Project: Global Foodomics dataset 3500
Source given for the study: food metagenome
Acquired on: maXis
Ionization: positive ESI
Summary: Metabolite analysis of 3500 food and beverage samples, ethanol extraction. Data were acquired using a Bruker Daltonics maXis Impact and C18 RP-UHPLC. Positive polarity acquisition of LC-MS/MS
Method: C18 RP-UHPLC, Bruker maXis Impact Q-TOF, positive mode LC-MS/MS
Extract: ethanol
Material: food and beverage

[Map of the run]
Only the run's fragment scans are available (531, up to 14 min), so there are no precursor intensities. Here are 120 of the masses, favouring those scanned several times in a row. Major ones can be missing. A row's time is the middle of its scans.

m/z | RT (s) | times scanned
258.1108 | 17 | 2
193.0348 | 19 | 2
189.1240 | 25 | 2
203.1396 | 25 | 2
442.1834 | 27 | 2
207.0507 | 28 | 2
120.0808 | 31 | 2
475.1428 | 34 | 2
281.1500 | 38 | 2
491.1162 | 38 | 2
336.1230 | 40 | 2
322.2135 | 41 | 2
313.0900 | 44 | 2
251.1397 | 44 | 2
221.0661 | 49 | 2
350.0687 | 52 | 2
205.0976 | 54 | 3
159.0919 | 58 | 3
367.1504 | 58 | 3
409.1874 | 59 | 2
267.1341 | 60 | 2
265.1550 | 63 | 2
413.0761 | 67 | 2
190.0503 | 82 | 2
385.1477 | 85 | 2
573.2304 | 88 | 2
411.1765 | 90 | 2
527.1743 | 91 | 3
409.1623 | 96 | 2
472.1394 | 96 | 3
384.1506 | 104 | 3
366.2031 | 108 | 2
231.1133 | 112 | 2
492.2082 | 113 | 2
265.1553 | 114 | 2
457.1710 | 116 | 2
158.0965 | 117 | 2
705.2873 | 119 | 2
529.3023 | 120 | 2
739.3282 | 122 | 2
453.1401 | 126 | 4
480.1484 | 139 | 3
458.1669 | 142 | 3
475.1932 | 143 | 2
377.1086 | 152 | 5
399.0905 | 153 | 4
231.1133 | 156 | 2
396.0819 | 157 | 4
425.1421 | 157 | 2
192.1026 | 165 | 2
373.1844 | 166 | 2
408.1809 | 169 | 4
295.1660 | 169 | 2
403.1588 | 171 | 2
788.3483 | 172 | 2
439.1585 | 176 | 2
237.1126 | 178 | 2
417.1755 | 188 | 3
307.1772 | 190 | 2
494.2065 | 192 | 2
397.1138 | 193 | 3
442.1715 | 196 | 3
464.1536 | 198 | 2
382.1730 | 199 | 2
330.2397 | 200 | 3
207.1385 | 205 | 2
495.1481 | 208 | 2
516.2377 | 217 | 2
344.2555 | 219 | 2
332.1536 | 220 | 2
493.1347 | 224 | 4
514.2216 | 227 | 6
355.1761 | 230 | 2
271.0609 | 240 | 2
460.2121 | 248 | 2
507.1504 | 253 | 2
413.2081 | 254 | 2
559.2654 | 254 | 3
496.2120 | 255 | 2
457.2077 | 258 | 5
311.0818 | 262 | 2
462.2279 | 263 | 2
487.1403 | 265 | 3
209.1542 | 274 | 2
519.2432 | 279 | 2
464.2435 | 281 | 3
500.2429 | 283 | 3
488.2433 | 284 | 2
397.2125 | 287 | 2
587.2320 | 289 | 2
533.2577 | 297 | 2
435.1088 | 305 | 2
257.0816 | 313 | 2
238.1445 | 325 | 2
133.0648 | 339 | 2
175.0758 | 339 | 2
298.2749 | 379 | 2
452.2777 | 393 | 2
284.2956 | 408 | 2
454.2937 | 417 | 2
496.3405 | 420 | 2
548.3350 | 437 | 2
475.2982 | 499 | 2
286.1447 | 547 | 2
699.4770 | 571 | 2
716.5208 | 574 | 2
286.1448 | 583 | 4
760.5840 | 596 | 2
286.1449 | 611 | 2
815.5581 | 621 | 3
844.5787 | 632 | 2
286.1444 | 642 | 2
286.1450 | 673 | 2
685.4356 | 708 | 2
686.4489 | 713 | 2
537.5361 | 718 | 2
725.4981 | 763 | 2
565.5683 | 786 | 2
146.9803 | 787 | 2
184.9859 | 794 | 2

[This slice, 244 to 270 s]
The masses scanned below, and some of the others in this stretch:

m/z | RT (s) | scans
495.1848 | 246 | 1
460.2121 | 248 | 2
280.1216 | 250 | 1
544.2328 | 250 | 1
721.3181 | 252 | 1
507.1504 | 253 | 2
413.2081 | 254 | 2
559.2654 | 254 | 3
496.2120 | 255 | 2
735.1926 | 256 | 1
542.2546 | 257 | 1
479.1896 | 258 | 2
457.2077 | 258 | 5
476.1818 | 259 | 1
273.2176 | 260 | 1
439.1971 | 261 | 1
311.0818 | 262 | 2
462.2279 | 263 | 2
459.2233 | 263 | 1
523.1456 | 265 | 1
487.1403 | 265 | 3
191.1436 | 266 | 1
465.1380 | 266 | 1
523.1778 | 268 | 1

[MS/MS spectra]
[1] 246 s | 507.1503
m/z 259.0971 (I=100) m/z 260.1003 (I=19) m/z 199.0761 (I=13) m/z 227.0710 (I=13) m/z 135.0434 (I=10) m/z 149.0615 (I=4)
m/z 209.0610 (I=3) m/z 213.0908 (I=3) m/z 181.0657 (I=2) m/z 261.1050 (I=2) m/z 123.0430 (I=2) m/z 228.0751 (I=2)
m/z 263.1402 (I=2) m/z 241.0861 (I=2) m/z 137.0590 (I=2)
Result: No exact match. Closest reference: Malonyldaidzin, O=C(O)CC(=O)OCC1OC(Oc2ccc3c(=O)c(-c4ccc(O)cc4)coc3c2)C(O)C(O)C1O ([M+H]+ 503.1184), shifted by +4.0313 (+H4). (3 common, 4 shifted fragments) Ion C24H27O12+, neutral C24H26O12. Probably four more hydrogens; the site is not known. Treat the relationship as a lead only.
Annotated peaks:
- 137.0590 = C8H9O2+
- 181.0657 = C13H9O+
- 199.0761 = C13H11O2+
- 227.0710 = C14H11O3+
- 241.0861 = C15H13O3+
- 259.0971 = C15H15O4+

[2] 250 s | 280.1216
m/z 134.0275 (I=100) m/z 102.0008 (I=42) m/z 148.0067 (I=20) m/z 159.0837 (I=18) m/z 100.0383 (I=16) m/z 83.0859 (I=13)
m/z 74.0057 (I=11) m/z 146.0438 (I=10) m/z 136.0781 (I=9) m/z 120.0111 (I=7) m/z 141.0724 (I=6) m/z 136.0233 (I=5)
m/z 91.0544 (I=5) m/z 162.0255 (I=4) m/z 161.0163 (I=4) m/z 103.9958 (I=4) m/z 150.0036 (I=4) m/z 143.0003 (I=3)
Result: Best ion formula, uncertain: C11H22NO5S+.
Annotated peaks:
- 74.0057 = C2H4NS+
- 83.0859 = C6H11+
- 91.0544 = C7H7+
- 102.0008 = C3H4NOS+
- 120.0111 = C3H6NO2S+
- 134.0275 = C4H8NO2S+
- 136.0233 = C3H6NO5+
- 141.0724 = C8H13S+
- 148.0067 = C4H6NO3S+
- 159.0837 = C8H15OS+

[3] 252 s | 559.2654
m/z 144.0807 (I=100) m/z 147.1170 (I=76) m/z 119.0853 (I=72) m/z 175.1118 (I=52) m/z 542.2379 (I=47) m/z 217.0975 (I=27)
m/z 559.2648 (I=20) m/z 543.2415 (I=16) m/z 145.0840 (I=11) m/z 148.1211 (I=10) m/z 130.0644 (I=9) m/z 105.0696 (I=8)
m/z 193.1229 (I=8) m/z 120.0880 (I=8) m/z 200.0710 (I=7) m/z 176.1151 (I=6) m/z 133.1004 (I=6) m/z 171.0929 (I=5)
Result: C29H39N2O9+; most likely C29H38N2O9 as [M+H]+. No structure assigned. This scan alone may not settle the call.
Annotated peaks:
- 105.0696 = C8H9+
- 119.0853 = C9H11+
- 130.0644 = C9H8N+
- 133.1004 = C10H13+
- 144.0807 = C10H10N+
- 147.1170 = C11H15+
- 175.1118 = C12H15O+
- 193.1229 = C12H17O2+
- 200.0710 = C12H10NO2+
- 217.0975 = C12H13N2O2+
- 542.2379 = C29H36NO9+
- 559.2648 = precursor

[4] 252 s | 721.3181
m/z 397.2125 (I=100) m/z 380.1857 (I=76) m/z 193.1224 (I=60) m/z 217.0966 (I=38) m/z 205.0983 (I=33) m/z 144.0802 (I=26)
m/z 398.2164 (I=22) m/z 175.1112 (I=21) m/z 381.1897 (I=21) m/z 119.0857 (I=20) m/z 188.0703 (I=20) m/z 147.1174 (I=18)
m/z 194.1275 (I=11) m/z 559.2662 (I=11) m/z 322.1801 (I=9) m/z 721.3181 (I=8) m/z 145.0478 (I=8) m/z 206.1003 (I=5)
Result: Losses from the precursor: C6H10O5 to 559.2662, C12H20O10 to 397.2125. Small ions: 147.1174 C11H15+, 144.0802 C10H10N+, 119.0857 C9H11+. Formula candidates: C33H50N2NaO14+, score 0.13. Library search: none.

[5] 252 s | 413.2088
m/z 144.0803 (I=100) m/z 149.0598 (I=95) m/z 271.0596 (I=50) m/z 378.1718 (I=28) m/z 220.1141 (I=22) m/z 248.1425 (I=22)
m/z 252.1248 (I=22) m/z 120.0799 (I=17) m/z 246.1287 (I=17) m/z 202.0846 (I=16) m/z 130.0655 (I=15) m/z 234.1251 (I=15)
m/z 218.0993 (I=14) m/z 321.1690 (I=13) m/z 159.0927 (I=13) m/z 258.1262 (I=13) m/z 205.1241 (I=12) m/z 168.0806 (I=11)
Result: Best ion formula, uncertain: C23H29N2O5+.
Annotated peaks:
- 120.0799 = C8H10N+
- 130.0655 = C9H8N+
- 144.0803 = C10H10N+
- 149.0598 = C9H9O2+
- 159.0927 = C10H11N2+
- 168.0806 = C12H10N+
- 234.1251 = C14H18O3+•
- 246.1287 = C18H16N+
- 248.1425 = C18H18N+
- 252.1248 = C16H16N2O+•
- 258.1262 = C16H18O3+•
- 271.0596 = C15H11O5+
- 321.1690 = C18H25O5+
- 378.1718 = C23H24NO4+

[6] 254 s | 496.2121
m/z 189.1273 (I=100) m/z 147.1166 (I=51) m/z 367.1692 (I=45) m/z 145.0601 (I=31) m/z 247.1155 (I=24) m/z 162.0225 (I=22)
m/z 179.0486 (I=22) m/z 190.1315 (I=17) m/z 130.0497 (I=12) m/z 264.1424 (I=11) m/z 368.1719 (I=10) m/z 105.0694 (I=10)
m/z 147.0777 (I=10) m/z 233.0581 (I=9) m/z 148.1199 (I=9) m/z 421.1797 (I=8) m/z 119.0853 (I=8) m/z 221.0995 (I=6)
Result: C23H34N3O7S+; most likely C23H33N3O7S as [M+H]+. No structure assigned. Likely class: Carboxylic acids and derivatives.
Annotated peaks:
- 105.0694 = C8H9+
- 119.0853 = C9H11+
- 130.0497 = C5H8NO3+
- 145.0601 = C5H9N2O3+
- 147.1166 = C11H15+
- 162.0225 = C5H8NO3S+
- 189.1273 = C13H17O+
- 221.0995 = C13H17OS+
- 247.1155 = C15H19OS+
- 264.1424 = C15H22NOS+
- 367.1692 = C18H27N2O4S+
- 421.1797 = C21H29N2O5S+

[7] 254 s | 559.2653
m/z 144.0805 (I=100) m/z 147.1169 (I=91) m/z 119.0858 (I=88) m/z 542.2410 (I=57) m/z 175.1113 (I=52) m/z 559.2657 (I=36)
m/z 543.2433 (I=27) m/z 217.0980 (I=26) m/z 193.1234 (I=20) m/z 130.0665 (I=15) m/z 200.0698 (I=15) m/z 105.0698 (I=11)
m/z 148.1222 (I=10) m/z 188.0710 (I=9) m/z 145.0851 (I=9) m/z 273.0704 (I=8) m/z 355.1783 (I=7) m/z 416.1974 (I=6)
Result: C29H39N2O9+; most likely C29H38N2O9 as [M+H]+. No structure assigned. This scan alone may not settle the call.
Annotated peaks:
- 105.0698 = C8H9+
- 119.0858 = C9H11+
- 144.0805 = C10H10N+
- 147.1169 = C11H15+
- 175.1113 = C12H15O+
- 188.0710 = C11H10NO2+
- 193.1234 = C12H17O2+
- 200.0698 = C12H10NO2+
- 217.0980 = C12H13N2O2+
- 542.2410 = C29H36NO9+
- 559.2657 = precursor

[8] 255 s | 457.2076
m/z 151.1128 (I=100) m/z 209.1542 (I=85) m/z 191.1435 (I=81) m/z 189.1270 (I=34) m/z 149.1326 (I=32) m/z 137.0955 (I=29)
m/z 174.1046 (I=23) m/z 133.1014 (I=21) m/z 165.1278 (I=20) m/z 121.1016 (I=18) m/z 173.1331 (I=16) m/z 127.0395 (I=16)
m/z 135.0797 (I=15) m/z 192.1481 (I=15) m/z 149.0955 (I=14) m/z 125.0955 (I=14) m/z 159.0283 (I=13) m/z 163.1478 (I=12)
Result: Ion formula C22H33O10+; adduct and structure open. This scan alone may not settle the call.
Annotated peaks:
- 121.1016 = C9H13+
- 125.0955 = C8H13O+
- 127.0395 = C6H7O3+
- 133.1014 = C10H13+
- 135.0797 = C9H11O+
- 137.0955 = C9H13O+
- 149.0955 = C10H13O+
- 149.1326 = C11H17+
- 151.1128 = C10H15O+
- 159.0283 = C6H7O5+
- 163.1478 = C12H19+
- 165.1278 = C11H17O+
- 173.1331 = C13H17+
- 174.1046 = C12H14O+•
- 189.1270 = C13H17O+
- 191.1435 = C13H19O+
- 209.1542 = C13H21O2+

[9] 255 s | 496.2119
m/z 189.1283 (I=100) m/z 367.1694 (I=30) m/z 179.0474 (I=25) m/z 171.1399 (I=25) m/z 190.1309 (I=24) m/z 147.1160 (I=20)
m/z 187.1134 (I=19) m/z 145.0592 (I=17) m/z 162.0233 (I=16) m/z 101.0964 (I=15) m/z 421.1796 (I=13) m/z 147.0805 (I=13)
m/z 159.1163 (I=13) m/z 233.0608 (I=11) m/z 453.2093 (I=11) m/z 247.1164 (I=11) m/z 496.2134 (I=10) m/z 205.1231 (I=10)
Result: Best ion formula, uncertain: C23H34N3O7S+. Likely class: Carboxylic acids and derivatives.
Annotated peaks:
- 101.0964 = C6H13O+
- 147.0805 = C10H11O+
- 147.1160 = C11H15+
- 159.1163 = C12H15+
- 189.1283 = C13H17O+
- 205.1231 = C13H17O2+
- 233.0608 = C16H9O2+
- 367.1694 = C18H27N2O4S+
- 421.1796 = C21H29N2O5S+
- 496.2134 = precursor

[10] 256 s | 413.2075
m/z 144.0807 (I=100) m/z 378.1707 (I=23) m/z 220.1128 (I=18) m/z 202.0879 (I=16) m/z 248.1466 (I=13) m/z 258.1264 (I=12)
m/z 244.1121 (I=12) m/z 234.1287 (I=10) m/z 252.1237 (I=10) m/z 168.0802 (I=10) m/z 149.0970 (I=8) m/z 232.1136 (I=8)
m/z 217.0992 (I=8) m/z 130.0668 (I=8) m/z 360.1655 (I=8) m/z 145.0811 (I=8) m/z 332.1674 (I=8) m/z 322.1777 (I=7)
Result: Best ion formula, uncertain: C23H29N2O5+.
Annotated peaks:
- 144.0807 = C10H10N+
- 149.0970 = C10H13O+
- 168.0802 = C12H10N+
- 220.1128 = C16H14N+
- 234.1287 = C17H16N+
- 252.1237 = C13H18NO4+
- 258.1264 = C16H18O3+•
- 378.1707 = C23H24NO4+

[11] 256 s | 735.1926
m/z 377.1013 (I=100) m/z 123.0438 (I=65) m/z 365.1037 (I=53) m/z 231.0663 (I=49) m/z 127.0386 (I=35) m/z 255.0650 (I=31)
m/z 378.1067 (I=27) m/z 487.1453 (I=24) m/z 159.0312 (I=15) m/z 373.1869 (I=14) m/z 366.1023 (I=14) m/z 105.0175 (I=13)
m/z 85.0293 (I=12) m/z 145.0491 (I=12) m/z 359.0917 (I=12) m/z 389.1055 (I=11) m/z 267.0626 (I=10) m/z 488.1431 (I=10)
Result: C37H35O16+; most likely C37H34O16 as [M+H]+. No structure assigned.
Annotated peaks:
- 85.0293 = C4H5O2+
- 105.0175 = C3H5O4+
- 123.0438 = C7H7O2+
- 127.0386 = C6H7O3+
- 145.0491 = C6H9O4+
- 231.0663 = C13H11O4+
- 255.0650 = C15H11O4+
- 359.0917 = C22H15O5+
- 365.1037 = C21H17O6+
- 377.1013 = C22H17O6+
- 487.1453 = C21H27O13+

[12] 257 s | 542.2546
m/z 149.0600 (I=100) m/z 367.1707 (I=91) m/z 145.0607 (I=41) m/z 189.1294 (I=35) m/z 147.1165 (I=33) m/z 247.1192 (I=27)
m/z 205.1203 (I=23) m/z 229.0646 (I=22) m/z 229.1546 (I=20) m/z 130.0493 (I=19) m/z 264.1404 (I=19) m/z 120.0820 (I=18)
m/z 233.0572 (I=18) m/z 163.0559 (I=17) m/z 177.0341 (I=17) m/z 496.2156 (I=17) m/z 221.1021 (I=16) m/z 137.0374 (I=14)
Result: Small ions: 147.1165 C11H15+, 145.0607 C5H9N2O3+, 130.0493 C5H8NO3+. No confident formula. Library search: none.

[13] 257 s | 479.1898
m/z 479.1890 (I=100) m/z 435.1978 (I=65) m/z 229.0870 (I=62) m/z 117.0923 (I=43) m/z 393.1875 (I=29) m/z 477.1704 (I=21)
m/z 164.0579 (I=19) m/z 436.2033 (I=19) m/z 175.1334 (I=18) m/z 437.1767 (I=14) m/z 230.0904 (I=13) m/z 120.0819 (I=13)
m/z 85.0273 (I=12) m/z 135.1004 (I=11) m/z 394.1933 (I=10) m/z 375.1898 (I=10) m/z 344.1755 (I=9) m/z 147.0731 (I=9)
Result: Losses from the precursor: CO2 to 435.1978, C3H2O3 to 393.1875. No confident formula. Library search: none.

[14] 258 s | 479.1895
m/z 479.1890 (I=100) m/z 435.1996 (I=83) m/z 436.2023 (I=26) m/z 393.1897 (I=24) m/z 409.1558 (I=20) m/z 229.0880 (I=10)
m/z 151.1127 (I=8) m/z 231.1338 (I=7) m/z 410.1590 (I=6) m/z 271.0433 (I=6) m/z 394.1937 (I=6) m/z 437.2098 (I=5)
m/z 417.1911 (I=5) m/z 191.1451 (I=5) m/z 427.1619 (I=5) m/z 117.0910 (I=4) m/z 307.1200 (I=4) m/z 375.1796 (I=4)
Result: C22H32NaO10+; most likely C22H32O10 as [M+Na]+. No structure assigned.
Ranked candidates for C22H32O10 [M+Na]+:
- CC1=CC(=O)CC(C)(C)C1C=CC(C)OC1OC(COC(=O)CC(=O)O)C(O)C(O)C1O (in silico) (19%)
- not listed (81%)
Annotated peaks:
- 117.0910 = C6H13O2+
- 151.1127 = C10H15O+
- 271.0433 = C9H12NaO8+
- 393.1897 = C19H30NaO7+
- 427.1619 = C20H27O10+
- 435.1996 = C21H32NaO8+
- 479.1890 = precursor

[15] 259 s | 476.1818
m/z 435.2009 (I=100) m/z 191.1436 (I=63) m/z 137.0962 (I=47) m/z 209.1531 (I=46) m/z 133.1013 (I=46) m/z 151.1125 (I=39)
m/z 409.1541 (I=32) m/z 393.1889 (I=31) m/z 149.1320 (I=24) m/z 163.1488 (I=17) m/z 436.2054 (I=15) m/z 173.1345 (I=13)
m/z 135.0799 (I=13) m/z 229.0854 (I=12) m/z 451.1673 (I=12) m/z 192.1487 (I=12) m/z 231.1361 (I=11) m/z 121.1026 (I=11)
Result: Small ions: 163.1488 C12H19+, 151.1125 C10H15O+, 149.1320 C11H17+, 137.0962 C9H13O+, 133.1013 C10H13+. No confident formula. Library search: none.

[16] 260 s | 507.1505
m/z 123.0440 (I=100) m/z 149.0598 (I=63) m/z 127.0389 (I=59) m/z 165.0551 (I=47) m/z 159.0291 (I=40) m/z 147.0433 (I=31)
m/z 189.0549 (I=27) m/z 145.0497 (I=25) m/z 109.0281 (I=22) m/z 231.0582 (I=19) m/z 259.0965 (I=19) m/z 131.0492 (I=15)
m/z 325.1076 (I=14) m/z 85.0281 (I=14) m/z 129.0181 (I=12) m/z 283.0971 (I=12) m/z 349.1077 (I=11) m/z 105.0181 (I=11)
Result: Best ion formula, uncertain: C24H27O12+.
Annotated peaks:
- 85.0281 = C4H5O2+
- 105.0181 = C3H5O4+
- 109.0281 = C6H5O2+
- 123.0440 = C7H7O2+
- 127.0389 = C6H7O3+
- 129.0181 = C5H5O4+
- 131.0492 = C9H7O+
- 145.0497 = C6H9O4+
- 147.0433 = C9H7O2+
- 149.0598 = C9H9O2+
- 159.0291 = C6H7O5+
- 165.0551 = C9H9O3+
- 189.0549 = C11H9O3+
- 259.0965 = C15H15O4+
- 283.0971 = C17H15O4+
- 325.1076 = C19H17O5+
- 349.1077 = C21H17O5+

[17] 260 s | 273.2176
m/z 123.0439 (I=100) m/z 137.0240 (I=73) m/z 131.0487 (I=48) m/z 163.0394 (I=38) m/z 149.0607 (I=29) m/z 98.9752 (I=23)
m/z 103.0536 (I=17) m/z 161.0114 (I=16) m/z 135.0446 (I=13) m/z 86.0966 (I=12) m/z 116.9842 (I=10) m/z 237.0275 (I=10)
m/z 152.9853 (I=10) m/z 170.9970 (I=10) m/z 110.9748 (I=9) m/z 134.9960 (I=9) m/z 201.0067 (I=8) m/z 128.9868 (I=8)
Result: Small ions: 86.0966 C5H12N+. No confident formula. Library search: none.

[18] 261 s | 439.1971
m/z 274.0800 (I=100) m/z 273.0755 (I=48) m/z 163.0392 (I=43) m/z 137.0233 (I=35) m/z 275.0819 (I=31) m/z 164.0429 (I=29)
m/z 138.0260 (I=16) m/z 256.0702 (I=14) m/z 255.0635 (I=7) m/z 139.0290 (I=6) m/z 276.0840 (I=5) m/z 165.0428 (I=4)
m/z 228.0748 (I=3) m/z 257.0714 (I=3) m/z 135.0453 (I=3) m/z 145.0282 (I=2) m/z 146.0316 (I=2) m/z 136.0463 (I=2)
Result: Ion formula C22H31O9+; adduct and structure open. This scan alone may not settle the call. Some main peaks are unassigned, so the spectrum may be mixed.

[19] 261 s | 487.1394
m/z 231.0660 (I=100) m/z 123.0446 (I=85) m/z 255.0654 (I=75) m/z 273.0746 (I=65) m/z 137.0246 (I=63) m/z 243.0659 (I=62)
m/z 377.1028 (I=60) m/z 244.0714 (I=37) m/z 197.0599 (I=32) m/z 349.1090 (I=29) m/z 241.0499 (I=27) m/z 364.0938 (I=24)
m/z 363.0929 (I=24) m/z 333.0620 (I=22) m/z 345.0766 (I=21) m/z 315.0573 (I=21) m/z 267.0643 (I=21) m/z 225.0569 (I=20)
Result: Ion formula C28H23O8+; adduct and structure open.
Annotated peaks:
- 123.0446 = C7H7O2+
- 197.0599 = C13H9O2+
- 231.0660 = C13H11O4+
- 241.0499 = C14H9O4+
- 243.0659 = C14H11O4+
- 255.0654 = C15H11O4+
- 267.0643 = C16H11O4+
- 333.0620 = C16H13O8+
- 345.0766 = C21H13O5+
- 364.0938 = C21H16O6+•
- 377.1028 = C22H17O6+

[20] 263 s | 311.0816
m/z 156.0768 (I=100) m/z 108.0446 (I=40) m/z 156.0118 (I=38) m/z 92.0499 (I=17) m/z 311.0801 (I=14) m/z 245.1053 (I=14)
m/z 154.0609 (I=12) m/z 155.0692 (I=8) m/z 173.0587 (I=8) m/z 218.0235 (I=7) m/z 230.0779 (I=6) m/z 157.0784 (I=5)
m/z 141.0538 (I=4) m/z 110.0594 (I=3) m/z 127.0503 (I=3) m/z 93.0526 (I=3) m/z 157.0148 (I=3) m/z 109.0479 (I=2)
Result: [M+H]+ of C12H14N4O4S, probably Sulfadimethoxine, COc1cc(NS(=O)(=O)c2ccc(N)cc2)nc(OC)n1.
Ranked candidates for C12H14N4O4S [M+H]+:
- Sulfadimethoxine, COc1cc(NS(=O)(=O)c2ccc(N)cc2)nc(OC)n1 (79%)
- sulphamoprine, COc1cc(OC)nc(NS(=O)(=O)c2ccc(N)cc2)n1 (9%)
- Sulfadoxine, COc1ncnc(NS(=O)(=O)c2ccc(N)cc2)c1OC (5%)
- not listed (7%)
Annotated peaks:
- 92.0499 = C6H6N+ (piece *c1ccc(N)cc1)
- 108.0446 = C6H6NO+
- 141.0538 = C7H9O3+
- 154.0609 = C6H8N3O2+ (piece *Nc1cc(OC)nc(OC)n1)
- 156.0118 = C6H6NO2S+ (piece *S(=O)(=O)c1ccc(N)cc1)
- 156.0768 = C6H10N3O2+ (piece *Nc1cc(OC)nc(OC)n1)
- 218.0235 = C6H8N3O4S+ (piece *S(=O)(=O)Nc1cc(OC)nc(OC)n1)
- 311.0801 = precursor

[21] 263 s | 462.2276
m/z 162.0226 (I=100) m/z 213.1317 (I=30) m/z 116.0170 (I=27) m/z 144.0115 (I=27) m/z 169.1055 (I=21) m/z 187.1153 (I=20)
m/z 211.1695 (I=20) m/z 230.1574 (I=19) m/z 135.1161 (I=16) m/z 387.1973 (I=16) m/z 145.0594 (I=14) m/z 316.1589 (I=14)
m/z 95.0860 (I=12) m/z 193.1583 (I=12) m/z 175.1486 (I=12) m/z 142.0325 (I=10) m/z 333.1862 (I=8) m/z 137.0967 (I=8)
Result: C20H36N3O7S+; most likely C20H35N3O7S as [M+H]+. No structure assigned. Likely class: Carboxylic acids and derivatives.
Ranked candidates for C20H35N3O7S [M+H]+:
- CCCCCCCC(CC=O)SCC(NC(=O)CCC(N)C(=O)O)C(=O)NCC(=O)O (in silico) (7%)
- NC(CCC(=O)NC(CSCCCCCCCCCC=O)C(=O)NCC(=O)O)C(=O)O (in silico) (3%)
- not listed (90%)
Annotated peaks:
- 95.0860 = C7H11+
- 116.0170 = C4H6NOS+
- 135.1161 = C10H15+
- 137.0967 = C9H13O+
- 142.0325 = C6H8NOS+
- 144.0115 = C5H6NO2S+
- 162.0226 = C5H8NO3S+
- 169.1055 = C10H17S+
- 175.1486 = C13H19+
- 187.1153 = C10H19OS+
- 193.1583 = C13H21O+
- 211.1695 = C13H23O2+
- 213.1317 = C12H21OS+
- 230.1574 = C12H24NOS+
- 316.1589 = C15H26NO4S+

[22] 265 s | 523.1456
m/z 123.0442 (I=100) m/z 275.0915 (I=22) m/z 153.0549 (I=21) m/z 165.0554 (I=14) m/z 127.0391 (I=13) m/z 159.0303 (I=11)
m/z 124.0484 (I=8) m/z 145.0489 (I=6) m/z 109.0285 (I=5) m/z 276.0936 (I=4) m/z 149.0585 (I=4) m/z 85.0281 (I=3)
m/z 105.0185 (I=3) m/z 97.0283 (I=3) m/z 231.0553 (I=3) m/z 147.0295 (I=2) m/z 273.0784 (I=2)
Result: Ion formula C24H27O13+; adduct and structure open.
Annotated peaks:
- 109.0285 = C6H5O2+
- 123.0442 = C7H7O2+
- 127.0391 = C6H7O3+
- 145.0489 = C6H9O4+
- 153.0549 = C8H9O3+
- 165.0554 = C9H9O3+
- 275.0915 = C15H15O5+

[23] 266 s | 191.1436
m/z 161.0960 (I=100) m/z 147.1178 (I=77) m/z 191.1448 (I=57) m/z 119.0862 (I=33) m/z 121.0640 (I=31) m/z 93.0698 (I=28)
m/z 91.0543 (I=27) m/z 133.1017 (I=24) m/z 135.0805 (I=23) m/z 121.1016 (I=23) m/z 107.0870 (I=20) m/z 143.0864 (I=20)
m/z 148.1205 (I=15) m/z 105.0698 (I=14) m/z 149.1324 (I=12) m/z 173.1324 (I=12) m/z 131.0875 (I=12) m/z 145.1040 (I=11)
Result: Losses from the precursor: H2O to 173.1324, C2H2O to 149.1324, C4H8 to 135.0805. Small ions: 173.1324 C13H17+, 149.1324 C11H17+, 135.0805 C9H11O+, 133.1017 C10H13+, 121.1016 C9H13+, 119.0862 C9H11+, 105.0698 C8H9+, 93.0698 C7H9+, 91.0543 C7H7+. No confident formula. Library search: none.

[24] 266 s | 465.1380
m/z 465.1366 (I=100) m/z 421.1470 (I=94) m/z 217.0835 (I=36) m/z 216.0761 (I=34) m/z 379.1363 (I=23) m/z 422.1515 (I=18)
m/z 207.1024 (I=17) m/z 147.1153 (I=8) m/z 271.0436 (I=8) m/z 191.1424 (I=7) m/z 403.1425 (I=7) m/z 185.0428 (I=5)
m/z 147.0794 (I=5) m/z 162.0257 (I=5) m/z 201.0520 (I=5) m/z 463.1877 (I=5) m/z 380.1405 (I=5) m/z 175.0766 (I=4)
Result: C20H26NaO11+; most likely C20H26O11 as [M+Na]+. No structure assigned.
Ranked candidates for C20H26O11 [M+Na]+:
- CC=Cc1cc(OC)c(OC2OC(COC(=O)CC(=O)O)C(O)C(O)C2O)c(OC)c1 (in silico) (18%)
- not listed (82%)
Annotated peaks:
- 185.0428 = C6H10NaO5+
- 191.1424 = C13H19O+
- 201.0520 = C10H10NaO3+
- 207.1024 = C12H15O3+
- 216.0761 = C11H13NaO3+•
- 217.0835 = C11H14NaO3+
- 271.0436 = C9H12NaO8+
- 379.1363 = C17H24NaO8+
- 421.1470 = C19H26NaO9+
- 465.1366 = precursor

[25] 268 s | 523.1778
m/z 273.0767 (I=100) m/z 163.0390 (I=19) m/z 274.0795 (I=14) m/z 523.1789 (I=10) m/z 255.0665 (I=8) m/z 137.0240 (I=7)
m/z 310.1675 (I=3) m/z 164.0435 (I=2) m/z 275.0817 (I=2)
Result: Formula candidates: C20H31N2O14+, score 0.65. If C20H31N2O14+: peaks explained: 273.0767 C15H13O5+, 255.0665 C15H11O4+, 163.0390 C9H7O3+, 137.0240 C7H5O3+. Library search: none.

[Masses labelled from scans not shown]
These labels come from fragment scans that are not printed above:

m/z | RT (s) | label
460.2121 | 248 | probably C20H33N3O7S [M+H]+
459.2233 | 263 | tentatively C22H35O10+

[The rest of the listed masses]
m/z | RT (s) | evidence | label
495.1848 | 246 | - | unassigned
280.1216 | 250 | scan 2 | tentatively C11H22NO5S+
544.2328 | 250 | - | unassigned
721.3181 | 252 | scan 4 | unassigned
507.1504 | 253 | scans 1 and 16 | probably C24H26O12 [M+H]+
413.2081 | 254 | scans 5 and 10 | tentatively C23H29N2O5+
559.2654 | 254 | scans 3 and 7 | probably C29H38N2O9 [M+H]+
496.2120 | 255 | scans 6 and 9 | probably C23H33N3O7S [M+H]+
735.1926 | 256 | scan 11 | probably C37H34O16 [M+H]+
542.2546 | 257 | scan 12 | unassigned
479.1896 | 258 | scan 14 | probably C22H32O10 [M+Na]+
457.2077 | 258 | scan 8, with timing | probably [M+H]+ of the molecule that gives 479.1896 (C22H32O10)
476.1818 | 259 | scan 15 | unassigned
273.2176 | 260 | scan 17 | unassigned
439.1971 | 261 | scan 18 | probably C22H31O9+ (the spectrum may be mixed)
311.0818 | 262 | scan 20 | likely Sulfadimethoxine, C12H14N4O4S [M+H]+, often an added standard
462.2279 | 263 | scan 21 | probably C20H35N3O7S [M+H]+
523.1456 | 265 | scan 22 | C24H27O13+
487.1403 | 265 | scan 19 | C28H23O8+
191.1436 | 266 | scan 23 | unassigned
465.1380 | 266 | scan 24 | probably C20H26O11 [M+Na]+
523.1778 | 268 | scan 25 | unassigned

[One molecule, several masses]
- At 258 s, 2 masses probably come from one molecule, C22H32O10: 479.1896 [M+Na]+ and 457.2077 [M+H]+.